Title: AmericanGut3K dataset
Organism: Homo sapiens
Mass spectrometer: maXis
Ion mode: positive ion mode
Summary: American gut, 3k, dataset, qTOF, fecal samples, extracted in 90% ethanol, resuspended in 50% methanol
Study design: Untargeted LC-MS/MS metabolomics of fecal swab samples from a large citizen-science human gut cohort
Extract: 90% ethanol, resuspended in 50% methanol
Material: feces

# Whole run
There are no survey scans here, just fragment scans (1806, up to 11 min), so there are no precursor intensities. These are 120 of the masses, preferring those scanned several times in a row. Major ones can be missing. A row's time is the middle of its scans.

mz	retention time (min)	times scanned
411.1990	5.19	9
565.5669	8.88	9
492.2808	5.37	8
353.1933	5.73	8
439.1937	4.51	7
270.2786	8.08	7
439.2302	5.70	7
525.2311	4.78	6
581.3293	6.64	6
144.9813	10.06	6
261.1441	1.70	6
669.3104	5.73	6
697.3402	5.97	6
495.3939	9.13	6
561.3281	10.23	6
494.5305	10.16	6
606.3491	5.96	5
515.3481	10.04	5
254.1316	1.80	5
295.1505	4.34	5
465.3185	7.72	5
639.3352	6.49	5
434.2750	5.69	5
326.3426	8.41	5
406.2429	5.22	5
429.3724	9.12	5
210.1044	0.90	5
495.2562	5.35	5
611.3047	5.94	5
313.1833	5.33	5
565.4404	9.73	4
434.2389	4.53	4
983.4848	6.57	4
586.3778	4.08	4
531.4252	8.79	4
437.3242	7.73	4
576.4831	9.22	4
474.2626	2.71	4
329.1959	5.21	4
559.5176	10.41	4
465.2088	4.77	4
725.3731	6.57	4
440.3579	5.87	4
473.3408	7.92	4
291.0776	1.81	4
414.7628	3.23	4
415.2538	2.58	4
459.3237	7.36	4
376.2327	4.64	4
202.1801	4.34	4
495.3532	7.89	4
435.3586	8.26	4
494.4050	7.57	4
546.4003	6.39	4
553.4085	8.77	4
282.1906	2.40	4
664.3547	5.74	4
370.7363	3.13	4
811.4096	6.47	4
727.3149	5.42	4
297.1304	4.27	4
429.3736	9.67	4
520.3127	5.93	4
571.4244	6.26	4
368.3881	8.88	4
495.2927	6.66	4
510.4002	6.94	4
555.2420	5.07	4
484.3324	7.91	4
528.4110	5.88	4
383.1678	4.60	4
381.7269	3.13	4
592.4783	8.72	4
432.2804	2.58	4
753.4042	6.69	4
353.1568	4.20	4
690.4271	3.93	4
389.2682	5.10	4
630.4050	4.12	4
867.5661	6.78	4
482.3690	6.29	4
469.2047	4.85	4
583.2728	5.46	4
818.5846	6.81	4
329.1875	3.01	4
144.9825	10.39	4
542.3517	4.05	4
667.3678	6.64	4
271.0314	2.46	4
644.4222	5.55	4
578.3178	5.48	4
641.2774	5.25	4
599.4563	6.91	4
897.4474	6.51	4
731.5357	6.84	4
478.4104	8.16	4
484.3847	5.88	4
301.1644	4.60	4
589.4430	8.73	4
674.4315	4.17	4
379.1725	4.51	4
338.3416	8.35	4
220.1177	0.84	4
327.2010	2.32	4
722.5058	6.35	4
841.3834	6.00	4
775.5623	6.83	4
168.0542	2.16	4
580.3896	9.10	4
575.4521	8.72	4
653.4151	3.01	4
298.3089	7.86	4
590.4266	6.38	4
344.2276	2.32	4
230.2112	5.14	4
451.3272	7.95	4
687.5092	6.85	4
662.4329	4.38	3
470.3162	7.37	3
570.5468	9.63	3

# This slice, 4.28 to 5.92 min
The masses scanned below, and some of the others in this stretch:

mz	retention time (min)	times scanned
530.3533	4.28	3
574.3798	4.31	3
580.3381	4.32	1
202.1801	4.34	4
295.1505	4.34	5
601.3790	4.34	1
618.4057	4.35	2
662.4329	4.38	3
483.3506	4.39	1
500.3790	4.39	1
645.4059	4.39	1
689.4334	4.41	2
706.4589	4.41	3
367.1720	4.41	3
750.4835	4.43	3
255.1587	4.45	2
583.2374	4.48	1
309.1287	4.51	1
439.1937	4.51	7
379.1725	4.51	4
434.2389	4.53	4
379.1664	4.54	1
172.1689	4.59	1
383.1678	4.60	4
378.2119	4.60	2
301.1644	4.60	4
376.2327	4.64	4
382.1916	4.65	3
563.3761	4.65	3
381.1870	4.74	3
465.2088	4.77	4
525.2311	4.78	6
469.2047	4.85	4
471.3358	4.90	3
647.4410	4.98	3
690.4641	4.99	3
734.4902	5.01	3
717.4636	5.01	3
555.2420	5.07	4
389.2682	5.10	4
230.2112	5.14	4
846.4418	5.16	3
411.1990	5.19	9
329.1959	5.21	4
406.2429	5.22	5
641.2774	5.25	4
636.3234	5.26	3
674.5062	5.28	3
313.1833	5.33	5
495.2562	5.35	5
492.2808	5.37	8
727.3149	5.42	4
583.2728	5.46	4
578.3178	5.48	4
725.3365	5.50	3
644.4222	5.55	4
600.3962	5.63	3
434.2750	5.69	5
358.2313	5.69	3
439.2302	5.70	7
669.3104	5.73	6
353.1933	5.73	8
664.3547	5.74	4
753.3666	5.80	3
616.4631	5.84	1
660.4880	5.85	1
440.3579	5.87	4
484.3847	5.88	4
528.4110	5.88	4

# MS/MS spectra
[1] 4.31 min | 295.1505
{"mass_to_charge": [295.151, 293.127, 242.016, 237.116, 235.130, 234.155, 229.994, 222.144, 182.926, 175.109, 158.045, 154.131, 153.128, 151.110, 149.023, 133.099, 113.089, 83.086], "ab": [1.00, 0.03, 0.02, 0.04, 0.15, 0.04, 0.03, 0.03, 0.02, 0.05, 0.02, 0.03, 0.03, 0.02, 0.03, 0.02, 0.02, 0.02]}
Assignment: Tentative composition C14H24NaO5+. A better scan would help confirm this.

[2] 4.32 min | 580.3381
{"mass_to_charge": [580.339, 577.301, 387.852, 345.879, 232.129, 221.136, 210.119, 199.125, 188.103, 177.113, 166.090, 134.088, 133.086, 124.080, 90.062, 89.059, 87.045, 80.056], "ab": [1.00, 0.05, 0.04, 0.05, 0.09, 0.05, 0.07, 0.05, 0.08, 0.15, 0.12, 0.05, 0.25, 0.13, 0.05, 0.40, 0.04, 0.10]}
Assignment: Tentative composition C33H46N3O6+. Another ion of the same compound would help confirm this. Confidence 0.52.
Annotated peaks: 188.103 C7H14N3O3+; 232.129 C9H18N3O4+; 580.339 C33H46N3O6+ (precursor)

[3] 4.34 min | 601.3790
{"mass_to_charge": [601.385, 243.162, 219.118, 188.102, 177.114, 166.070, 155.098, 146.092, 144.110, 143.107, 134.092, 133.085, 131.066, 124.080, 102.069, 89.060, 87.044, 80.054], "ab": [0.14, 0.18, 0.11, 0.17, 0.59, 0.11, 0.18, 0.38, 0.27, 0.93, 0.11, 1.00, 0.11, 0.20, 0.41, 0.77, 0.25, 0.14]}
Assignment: The ion is C28H57O13+. A better scan would help confirm this.

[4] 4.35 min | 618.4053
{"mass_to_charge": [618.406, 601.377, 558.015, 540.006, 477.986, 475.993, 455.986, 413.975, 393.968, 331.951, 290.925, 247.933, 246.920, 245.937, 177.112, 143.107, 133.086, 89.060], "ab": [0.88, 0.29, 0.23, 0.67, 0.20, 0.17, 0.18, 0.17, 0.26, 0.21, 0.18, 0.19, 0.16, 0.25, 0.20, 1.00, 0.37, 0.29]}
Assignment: Ion C28H60NO13+, likely [M+NH4]+ of C28H56O13; structure open.

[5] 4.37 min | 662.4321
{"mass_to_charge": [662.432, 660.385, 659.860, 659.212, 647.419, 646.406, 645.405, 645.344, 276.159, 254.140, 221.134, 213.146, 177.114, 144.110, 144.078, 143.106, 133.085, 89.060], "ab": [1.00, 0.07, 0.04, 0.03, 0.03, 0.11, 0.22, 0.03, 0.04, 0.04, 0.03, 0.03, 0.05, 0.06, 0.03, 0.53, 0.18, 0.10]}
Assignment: Tentative composition C30H64NO14+. Confidence 0.90.
Annotated peaks: 89.060 C4H9O2+; 143.106 C8H15O2+; 276.159 C16H22NO3+; 645.405 C30H61O14+; 662.432 C30H64NO14+ (precursor)

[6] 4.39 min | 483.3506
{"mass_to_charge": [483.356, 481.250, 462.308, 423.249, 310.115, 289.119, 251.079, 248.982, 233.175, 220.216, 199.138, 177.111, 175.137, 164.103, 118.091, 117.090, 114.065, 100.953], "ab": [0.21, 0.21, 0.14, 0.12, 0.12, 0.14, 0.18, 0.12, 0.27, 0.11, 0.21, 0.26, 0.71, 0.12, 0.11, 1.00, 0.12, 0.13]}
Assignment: [M+H]+ of C24H50O9; a weak lead is PPG (8), CC(O)COC(C)COC(C)COC(C)COC(C)COC(C)COC(C)COC(C)CO or something close to it. Much of the strong signal is not assigned to this ion.

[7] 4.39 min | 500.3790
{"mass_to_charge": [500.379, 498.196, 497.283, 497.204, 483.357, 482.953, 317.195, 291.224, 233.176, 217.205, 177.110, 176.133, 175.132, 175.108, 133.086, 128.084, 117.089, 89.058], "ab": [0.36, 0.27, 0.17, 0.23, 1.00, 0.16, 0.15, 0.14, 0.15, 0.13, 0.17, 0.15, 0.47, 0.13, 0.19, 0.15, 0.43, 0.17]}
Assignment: Elutes with scan 6, and together they fit one molecule, C24H50O9, as [M+H]+ there and [M+NH4]+ here. The ion is then C24H54NO9+.

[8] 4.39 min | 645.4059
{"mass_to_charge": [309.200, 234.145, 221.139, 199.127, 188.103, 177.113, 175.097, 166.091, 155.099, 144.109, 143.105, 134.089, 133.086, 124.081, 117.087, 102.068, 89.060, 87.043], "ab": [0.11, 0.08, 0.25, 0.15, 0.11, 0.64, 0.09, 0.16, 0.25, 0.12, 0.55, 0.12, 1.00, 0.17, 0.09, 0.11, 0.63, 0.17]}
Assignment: Tentative composition C30H61O14+. Confidence 0.80.
Annotated peaks: 87.043 C4H7O2+; 89.060 C4H9O2+; 143.105 C8H15O2+; 175.097 C8H15O4+; 221.139 C10H21O5+

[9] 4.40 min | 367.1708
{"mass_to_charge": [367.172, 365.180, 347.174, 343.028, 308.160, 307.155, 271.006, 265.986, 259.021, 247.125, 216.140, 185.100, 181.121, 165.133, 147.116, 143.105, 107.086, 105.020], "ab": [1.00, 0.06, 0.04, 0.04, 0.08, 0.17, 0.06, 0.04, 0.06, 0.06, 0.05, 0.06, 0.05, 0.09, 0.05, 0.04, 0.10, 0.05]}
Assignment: Tentative composition C17H28NaO7+. A better scan would help confirm this.

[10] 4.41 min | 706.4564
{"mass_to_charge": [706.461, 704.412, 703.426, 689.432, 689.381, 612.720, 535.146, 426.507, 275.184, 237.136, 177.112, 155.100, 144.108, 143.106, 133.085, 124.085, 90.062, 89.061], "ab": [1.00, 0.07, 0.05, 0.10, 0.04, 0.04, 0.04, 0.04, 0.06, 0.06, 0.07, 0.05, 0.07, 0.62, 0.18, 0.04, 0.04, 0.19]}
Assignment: Tentative composition C32H68NO15+. Confidence 0.65.
Annotated peaks: 143.106 C8H15O2+; 275.184 C14H27O5+; 689.432 C32H65O15+; 706.461 C32H68NO15+ (precursor)

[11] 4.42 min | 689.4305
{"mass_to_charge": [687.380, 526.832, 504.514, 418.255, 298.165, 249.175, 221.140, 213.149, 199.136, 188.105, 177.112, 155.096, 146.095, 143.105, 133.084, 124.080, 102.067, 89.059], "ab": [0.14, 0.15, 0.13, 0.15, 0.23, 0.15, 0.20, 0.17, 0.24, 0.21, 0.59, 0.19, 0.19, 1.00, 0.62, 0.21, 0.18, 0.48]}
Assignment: Tentative composition C32H65O15+. Another ion of the same compound would help confirm this. Much of the strong signal is not assigned to this ion.

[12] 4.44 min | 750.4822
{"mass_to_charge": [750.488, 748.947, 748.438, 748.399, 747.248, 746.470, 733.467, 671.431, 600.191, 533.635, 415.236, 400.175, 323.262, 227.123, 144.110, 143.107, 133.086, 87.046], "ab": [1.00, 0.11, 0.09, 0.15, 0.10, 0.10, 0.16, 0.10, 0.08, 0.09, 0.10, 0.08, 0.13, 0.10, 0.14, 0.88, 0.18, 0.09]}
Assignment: Ion C34H72NO16+, likely [M+NH4]+ of C34H68O16; structure open. A better scan would help confirm this. Confidence 0.82.
Chance of each structure for C34H68O16 [M+NH4]+: 0.16 CCCCCC(=O)OCCOCCOCCOCCOCCOCCOCCOCCOCCOCCOCCOCCOCCOCCO (in silico); 0.84 not listed
Annotated peaks: 143.107 C8H15O2+; 323.262 C23H33N+•; 400.175 C22H26NO6+; 750.488 C34H72NO16+ (precursor)

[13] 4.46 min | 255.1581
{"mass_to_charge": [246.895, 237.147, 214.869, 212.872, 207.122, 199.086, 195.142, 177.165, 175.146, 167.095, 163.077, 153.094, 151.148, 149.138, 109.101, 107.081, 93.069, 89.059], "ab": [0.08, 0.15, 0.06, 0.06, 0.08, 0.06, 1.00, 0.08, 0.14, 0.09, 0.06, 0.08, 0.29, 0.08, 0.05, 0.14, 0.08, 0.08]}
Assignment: The ion is C12H24NaO4+. A better scan would help confirm this. Much of the strong signal is not assigned to this ion.

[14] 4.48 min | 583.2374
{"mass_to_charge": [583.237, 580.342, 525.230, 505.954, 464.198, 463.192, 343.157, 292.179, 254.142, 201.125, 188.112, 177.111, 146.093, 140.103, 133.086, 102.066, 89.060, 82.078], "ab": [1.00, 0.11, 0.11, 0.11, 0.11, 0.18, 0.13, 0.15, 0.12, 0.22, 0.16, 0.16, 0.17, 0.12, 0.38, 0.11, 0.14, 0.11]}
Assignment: Tentative composition C28H39O13+. A better scan would help confirm this.

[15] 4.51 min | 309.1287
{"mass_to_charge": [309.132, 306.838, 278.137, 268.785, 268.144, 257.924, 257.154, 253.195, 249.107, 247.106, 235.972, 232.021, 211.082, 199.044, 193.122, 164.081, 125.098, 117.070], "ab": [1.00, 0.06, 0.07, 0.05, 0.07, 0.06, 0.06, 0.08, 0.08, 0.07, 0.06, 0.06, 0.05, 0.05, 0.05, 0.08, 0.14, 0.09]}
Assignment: Tentative composition C14H22NaO6+. A better scan would help confirm this.

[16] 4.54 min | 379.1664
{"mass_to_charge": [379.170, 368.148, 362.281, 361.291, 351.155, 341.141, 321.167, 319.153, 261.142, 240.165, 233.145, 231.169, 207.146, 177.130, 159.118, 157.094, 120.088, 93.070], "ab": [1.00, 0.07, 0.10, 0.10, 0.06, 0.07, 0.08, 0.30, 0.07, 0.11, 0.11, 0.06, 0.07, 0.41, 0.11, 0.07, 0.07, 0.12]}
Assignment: [M+H]+ of C19H26N2O4S; best candidate, uncertain: COCC(=O)Nc1nc2c(s1)CC1(C)CCC3C(C)C(=O)OC3C1C2C. A better scan would help confirm this. Confidence 0.63.
Chance of each structure for C19H26N2O4S [M+H]+: 0.63 COCC(=O)Nc1nc2c(s1)CC1(C)CCC3C(C)C(=O)OC3C1C2C; 0.37 not listed
Annotated peaks: 93.070 C7H9+; 177.130 C9H21OS+; 231.169 C11H23N2O3+; 261.142 C15H21N2S+; 379.170 C19H27N2O4S+ (precursor)

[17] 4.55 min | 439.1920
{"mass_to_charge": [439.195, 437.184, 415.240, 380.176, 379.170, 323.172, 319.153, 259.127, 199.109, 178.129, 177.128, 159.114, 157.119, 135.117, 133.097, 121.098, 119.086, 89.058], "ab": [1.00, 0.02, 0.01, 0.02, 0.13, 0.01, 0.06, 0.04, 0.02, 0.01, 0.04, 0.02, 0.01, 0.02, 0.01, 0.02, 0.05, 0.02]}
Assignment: Tentative composition C20H32NaO9+. A better scan would help confirm this. Confidence 0.82.
Annotated peaks: 119.086 C9H11+; 135.117 C10H15+; 177.128 C12H17O+; 199.109 C12H16NaO+; 379.170 C18H28NaO7+; 439.195 C20H32NaO9+ (precursor)

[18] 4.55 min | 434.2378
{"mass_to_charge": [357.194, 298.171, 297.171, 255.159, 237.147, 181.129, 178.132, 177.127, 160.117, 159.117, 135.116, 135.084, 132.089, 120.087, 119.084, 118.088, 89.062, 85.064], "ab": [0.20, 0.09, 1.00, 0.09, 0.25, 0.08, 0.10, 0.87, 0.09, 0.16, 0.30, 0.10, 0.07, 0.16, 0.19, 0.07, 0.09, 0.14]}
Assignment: Tentative composition C20H36NO9+. A better scan would help confirm this. Confidence 0.82.
Annotated peaks: 85.064 C5H9O+; 119.084 C9H11+; 135.116 C10H15+; 159.117 C12H15+; 177.127 C12H17O+; 237.147 C14H21O3+; 255.159 C14H23O4+; 297.171 C19H23NO2+•

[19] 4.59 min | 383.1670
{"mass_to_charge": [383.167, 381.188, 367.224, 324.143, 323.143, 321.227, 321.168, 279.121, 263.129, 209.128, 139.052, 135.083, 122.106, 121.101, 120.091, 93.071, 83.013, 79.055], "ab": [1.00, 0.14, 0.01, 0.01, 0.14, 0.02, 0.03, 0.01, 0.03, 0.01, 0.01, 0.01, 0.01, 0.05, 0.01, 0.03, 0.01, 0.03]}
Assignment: Tentative composition C17H28NaO8+. A better scan would help confirm this.

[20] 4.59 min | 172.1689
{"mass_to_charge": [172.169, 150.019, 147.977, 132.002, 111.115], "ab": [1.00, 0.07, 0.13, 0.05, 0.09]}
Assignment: Tentative composition C10H22NO+. A better scan would help confirm this.

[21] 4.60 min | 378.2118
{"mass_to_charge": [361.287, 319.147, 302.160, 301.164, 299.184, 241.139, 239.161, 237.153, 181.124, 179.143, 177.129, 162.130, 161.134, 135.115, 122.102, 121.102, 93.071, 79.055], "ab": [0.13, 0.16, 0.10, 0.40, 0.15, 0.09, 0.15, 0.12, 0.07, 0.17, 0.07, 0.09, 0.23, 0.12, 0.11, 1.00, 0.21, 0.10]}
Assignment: Tentative composition C17H32NO8+. A better scan would help confirm this. Confidence 0.82.
Annotated peaks: 79.055 C6H7+; 121.102 C9H13+; 179.143 C12H19O+; 299.184 C16H27O5+; 301.164 C15H25O6+; 302.160 C14H24NO6+

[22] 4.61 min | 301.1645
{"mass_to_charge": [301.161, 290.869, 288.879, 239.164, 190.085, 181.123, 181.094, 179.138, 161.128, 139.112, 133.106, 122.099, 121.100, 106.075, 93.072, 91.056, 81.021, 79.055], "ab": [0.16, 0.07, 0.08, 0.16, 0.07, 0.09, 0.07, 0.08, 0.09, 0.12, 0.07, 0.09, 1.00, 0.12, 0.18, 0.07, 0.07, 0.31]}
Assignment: Ion C15H25O6+, likely [M+H]+ of C15H24O6; structure open. Confidence 0.78.
Annotated peaks: 121.100 C9H13+; 139.112 C9H15O+; 181.123 C11H17O2+; 239.164 C14H23O3+; 301.161 C15H25O6+ (precursor)

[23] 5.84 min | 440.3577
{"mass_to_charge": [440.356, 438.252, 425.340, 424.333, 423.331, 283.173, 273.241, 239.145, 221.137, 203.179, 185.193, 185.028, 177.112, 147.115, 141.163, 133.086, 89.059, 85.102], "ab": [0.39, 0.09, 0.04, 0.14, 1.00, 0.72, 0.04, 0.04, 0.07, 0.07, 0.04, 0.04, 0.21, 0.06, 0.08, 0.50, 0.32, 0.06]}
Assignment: [M+NH4]+ of C22H46O7; a weak lead is CCCCCCCCCCOCCOCCOCCOCCOCCOCCO or something close to it. Confidence 0.60.
Annotated peaks: 85.102 C6H13+; 89.059 C4H9O2+; 141.163 C10H21+; 203.179 C15H23+; 221.137 C10H21O5+; 283.173 C12H27O7+; 423.331 C22H47O7+; 440.356 C22H50NO7+ (precursor)

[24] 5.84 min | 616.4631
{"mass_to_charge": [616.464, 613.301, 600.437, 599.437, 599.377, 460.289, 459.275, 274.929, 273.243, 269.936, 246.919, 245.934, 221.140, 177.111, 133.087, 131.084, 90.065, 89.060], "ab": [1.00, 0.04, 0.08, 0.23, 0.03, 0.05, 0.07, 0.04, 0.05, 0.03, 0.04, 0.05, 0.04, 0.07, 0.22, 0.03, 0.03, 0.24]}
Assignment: Ion C30H66NO11+, likely [M+NH4]+ of C30H62O11; structure open.

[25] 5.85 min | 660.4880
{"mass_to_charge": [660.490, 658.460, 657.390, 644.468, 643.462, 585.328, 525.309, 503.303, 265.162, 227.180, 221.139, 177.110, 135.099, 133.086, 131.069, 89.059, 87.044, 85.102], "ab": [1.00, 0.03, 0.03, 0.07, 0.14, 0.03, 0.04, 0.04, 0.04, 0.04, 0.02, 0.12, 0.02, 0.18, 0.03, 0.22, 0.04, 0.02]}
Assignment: Ion C32H70NO12+, likely [M+NH4]+ of C32H66O12; structure open. Confidence 0.74. Likely class: Organooxygen compounds.
Chance of each structure for C32H66O12 [M+NH4]+: 0.20 CCCCCCCCCCOCCOCCOCCOCCOCCOCCOCCOCCOCCOCCOCCO; 0.80 not listed
Annotated peaks: 85.102 C6H13+; 87.044 C4H7O2+; 89.059 C4H9O2+; 131.069 C6H11O3+; 221.139 C10H21O5+; 227.180 C17H23+; 503.303 C22H47O12+; 643.462 C32H67O12+; 660.490 C32H70NO12+ (precursor)

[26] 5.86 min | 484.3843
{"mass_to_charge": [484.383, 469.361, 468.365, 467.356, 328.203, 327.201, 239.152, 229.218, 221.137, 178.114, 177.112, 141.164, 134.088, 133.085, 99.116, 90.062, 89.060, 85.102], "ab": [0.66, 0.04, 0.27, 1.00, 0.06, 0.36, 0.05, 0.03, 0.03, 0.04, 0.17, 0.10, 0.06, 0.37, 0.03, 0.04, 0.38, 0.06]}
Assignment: [M+NH4]+ of C24H50O8; a weak lead is CCCCCCCCCCOCCOCCOCCOCCOCCOCCOCCO or something close to it. Confidence 0.58. Likely class: Organooxygen compounds.
Annotated peaks: 85.102 C6H13+; 89.060 C4H9O2+; 141.164 C10H21+; 327.201 C14H31O8+; 467.356 C24H51O8+; 484.383 C24H54NO8+ (precursor)

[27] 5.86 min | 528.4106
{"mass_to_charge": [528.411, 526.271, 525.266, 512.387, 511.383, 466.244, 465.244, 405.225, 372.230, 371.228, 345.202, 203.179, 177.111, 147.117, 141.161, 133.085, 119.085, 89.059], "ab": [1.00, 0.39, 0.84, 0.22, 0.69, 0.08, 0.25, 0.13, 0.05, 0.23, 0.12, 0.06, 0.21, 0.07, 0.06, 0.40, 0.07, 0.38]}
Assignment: Ion C26H58NO9+, likely [M+NH4]+ of C26H54O9; structure open.

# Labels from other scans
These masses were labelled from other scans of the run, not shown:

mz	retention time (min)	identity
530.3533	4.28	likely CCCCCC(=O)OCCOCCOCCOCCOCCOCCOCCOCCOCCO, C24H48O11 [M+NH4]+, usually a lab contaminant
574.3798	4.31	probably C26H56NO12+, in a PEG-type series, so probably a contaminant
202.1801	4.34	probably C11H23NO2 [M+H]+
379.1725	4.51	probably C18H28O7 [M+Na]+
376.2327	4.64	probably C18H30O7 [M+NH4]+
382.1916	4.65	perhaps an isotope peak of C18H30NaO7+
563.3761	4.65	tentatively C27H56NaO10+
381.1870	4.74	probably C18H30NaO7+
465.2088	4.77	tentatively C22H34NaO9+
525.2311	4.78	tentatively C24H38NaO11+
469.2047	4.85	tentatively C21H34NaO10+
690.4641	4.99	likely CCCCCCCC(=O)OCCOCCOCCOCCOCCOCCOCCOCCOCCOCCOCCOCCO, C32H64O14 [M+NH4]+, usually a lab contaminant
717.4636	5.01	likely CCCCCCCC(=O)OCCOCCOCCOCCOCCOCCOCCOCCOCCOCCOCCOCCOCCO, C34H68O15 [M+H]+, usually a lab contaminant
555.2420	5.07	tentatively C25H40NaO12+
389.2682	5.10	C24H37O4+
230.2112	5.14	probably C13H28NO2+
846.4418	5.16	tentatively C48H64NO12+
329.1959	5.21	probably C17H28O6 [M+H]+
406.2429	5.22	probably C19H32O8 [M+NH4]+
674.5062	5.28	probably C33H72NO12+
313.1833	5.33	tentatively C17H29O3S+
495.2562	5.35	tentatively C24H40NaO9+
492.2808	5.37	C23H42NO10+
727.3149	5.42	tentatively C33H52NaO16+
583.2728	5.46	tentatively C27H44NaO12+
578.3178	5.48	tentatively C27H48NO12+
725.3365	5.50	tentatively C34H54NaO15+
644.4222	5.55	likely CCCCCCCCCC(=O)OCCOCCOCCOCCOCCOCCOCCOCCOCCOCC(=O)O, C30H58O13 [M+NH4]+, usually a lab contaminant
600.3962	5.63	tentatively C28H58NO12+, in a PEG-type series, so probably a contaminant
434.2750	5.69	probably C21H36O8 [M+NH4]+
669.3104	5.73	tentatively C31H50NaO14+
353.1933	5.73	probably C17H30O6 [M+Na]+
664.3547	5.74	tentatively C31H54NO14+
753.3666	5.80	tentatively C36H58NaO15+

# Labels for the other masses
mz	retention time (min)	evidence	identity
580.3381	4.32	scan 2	tentatively C33H46N3O6+
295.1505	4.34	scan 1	tentatively C14H24NaO5+
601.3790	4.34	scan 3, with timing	probably [M+H]+ of the molecule that gives 618.4057 (C28H56O13), in a PEG-type series, so probably a contaminant
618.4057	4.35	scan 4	probably C28H56O13 [M+NH4]+, in a PEG-type series, so probably a contaminant
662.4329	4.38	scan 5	tentatively C30H64NO14+, in a PEG-type series, so probably a contaminant
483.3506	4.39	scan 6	tentatively PPG (8) or an isomer, C24H50O9 [M+H]+ (the spectrum may be mixed), usually a lab contaminant
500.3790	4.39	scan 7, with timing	probably [M+NH4]+ of the molecule that gives 483.3506 (tentatively PPG (8) or an isomer), usually a lab contaminant
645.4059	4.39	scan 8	tentatively C30H61O14+, in a PEG-type series, so probably a contaminant
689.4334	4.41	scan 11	tentatively C32H65O15+ (the spectrum may be mixed), in a PEG-type series, so probably a contaminant
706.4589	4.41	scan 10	tentatively C32H68NO15+, in a PEG-type series, so probably a contaminant
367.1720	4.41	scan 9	tentatively C17H28NaO7+
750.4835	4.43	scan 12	probably C34H68O16 [M+NH4]+, in a PEG-type series, so probably a contaminant
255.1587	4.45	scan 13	probably C12H24NaO4+ (the spectrum may be mixed)
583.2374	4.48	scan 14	tentatively C28H39O13+
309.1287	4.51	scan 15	tentatively C14H22NaO6+
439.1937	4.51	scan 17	tentatively C20H32NaO9+
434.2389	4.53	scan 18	tentatively C20H36NO9+
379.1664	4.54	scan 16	tentatively COCC(=O)Nc1nc2c(s1)CC1(C)CCC3C(C)C(=O)OC3C1C2C, C19H26N2O4S [M+H]+
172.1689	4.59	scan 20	tentatively C10H22NO+
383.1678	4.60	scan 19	tentatively C17H28NaO8+
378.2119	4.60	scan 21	tentatively C17H32NO8+
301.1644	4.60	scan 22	probably C15H24O6 [M+H]+
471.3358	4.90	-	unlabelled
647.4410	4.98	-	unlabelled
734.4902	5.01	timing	probably [M+NH4]+ of the molecule that gives 717.4636 (C34H68O15), usually a lab contaminant
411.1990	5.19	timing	probably [M+Na]+ of the molecule that gives 406.2429 (C19H32O8)
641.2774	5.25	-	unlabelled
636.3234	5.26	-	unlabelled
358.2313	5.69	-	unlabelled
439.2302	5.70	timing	probably [M+Na]+ of the molecule that gives 434.2750 (C21H36O8)
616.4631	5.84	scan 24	probably C30H62O11 [M+NH4]+
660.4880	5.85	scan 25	probably C32H66O12 [M+NH4]+
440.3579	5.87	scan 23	tentatively CCCCCCCCCCOCCOCCOCCOCCOCCOCCO or an isomer, C22H46O7 [M+NH4]+, usually a lab contaminant
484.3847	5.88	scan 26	tentatively CCCCCCCCCCOCCOCCOCCOCCOCCOCCOCCO or an isomer, C24H50O8 [M+NH4]+, usually a lab contaminant
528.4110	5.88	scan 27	probably C26H54O9 [M+NH4]+, in a PEG-type series, so probably a contaminant

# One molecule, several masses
- At 4.35 min, 2 masses probably come from one molecule, C28H56O13, in a PEG-type series, so probably a contaminant: 618.4057 [M+NH4]+ and 601.3790 [M+H]+.
- At 4.39 min, 2 masses probably come from one molecule, tentatively PPG (8) or an isomer (C24H50O9), usually a lab contaminant: 483.3506 [M+H]+ and 500.3790 [M+NH4]+.
- At 5.01 min, 2 masses probably come from one molecule, likely CCCCCCCC(=O)OCCOCCOCCOCCOCCOCCOCCOCCOCCOCCOCCOCCOCCO (C34H68O15), usually a lab contaminant: 717.4636 [M+H]+ and 734.4902 [M+NH4]+.
- At 5.22 min, 2 masses probably come from one molecule, C19H32O8: 406.2429 [M+NH4]+ and 411.1990 [M+Na]+.
- At 5.69 min, 2 masses probably come from one molecule, C21H36O8: 434.2750 [M+NH4]+ and 439.2302 [M+Na]+.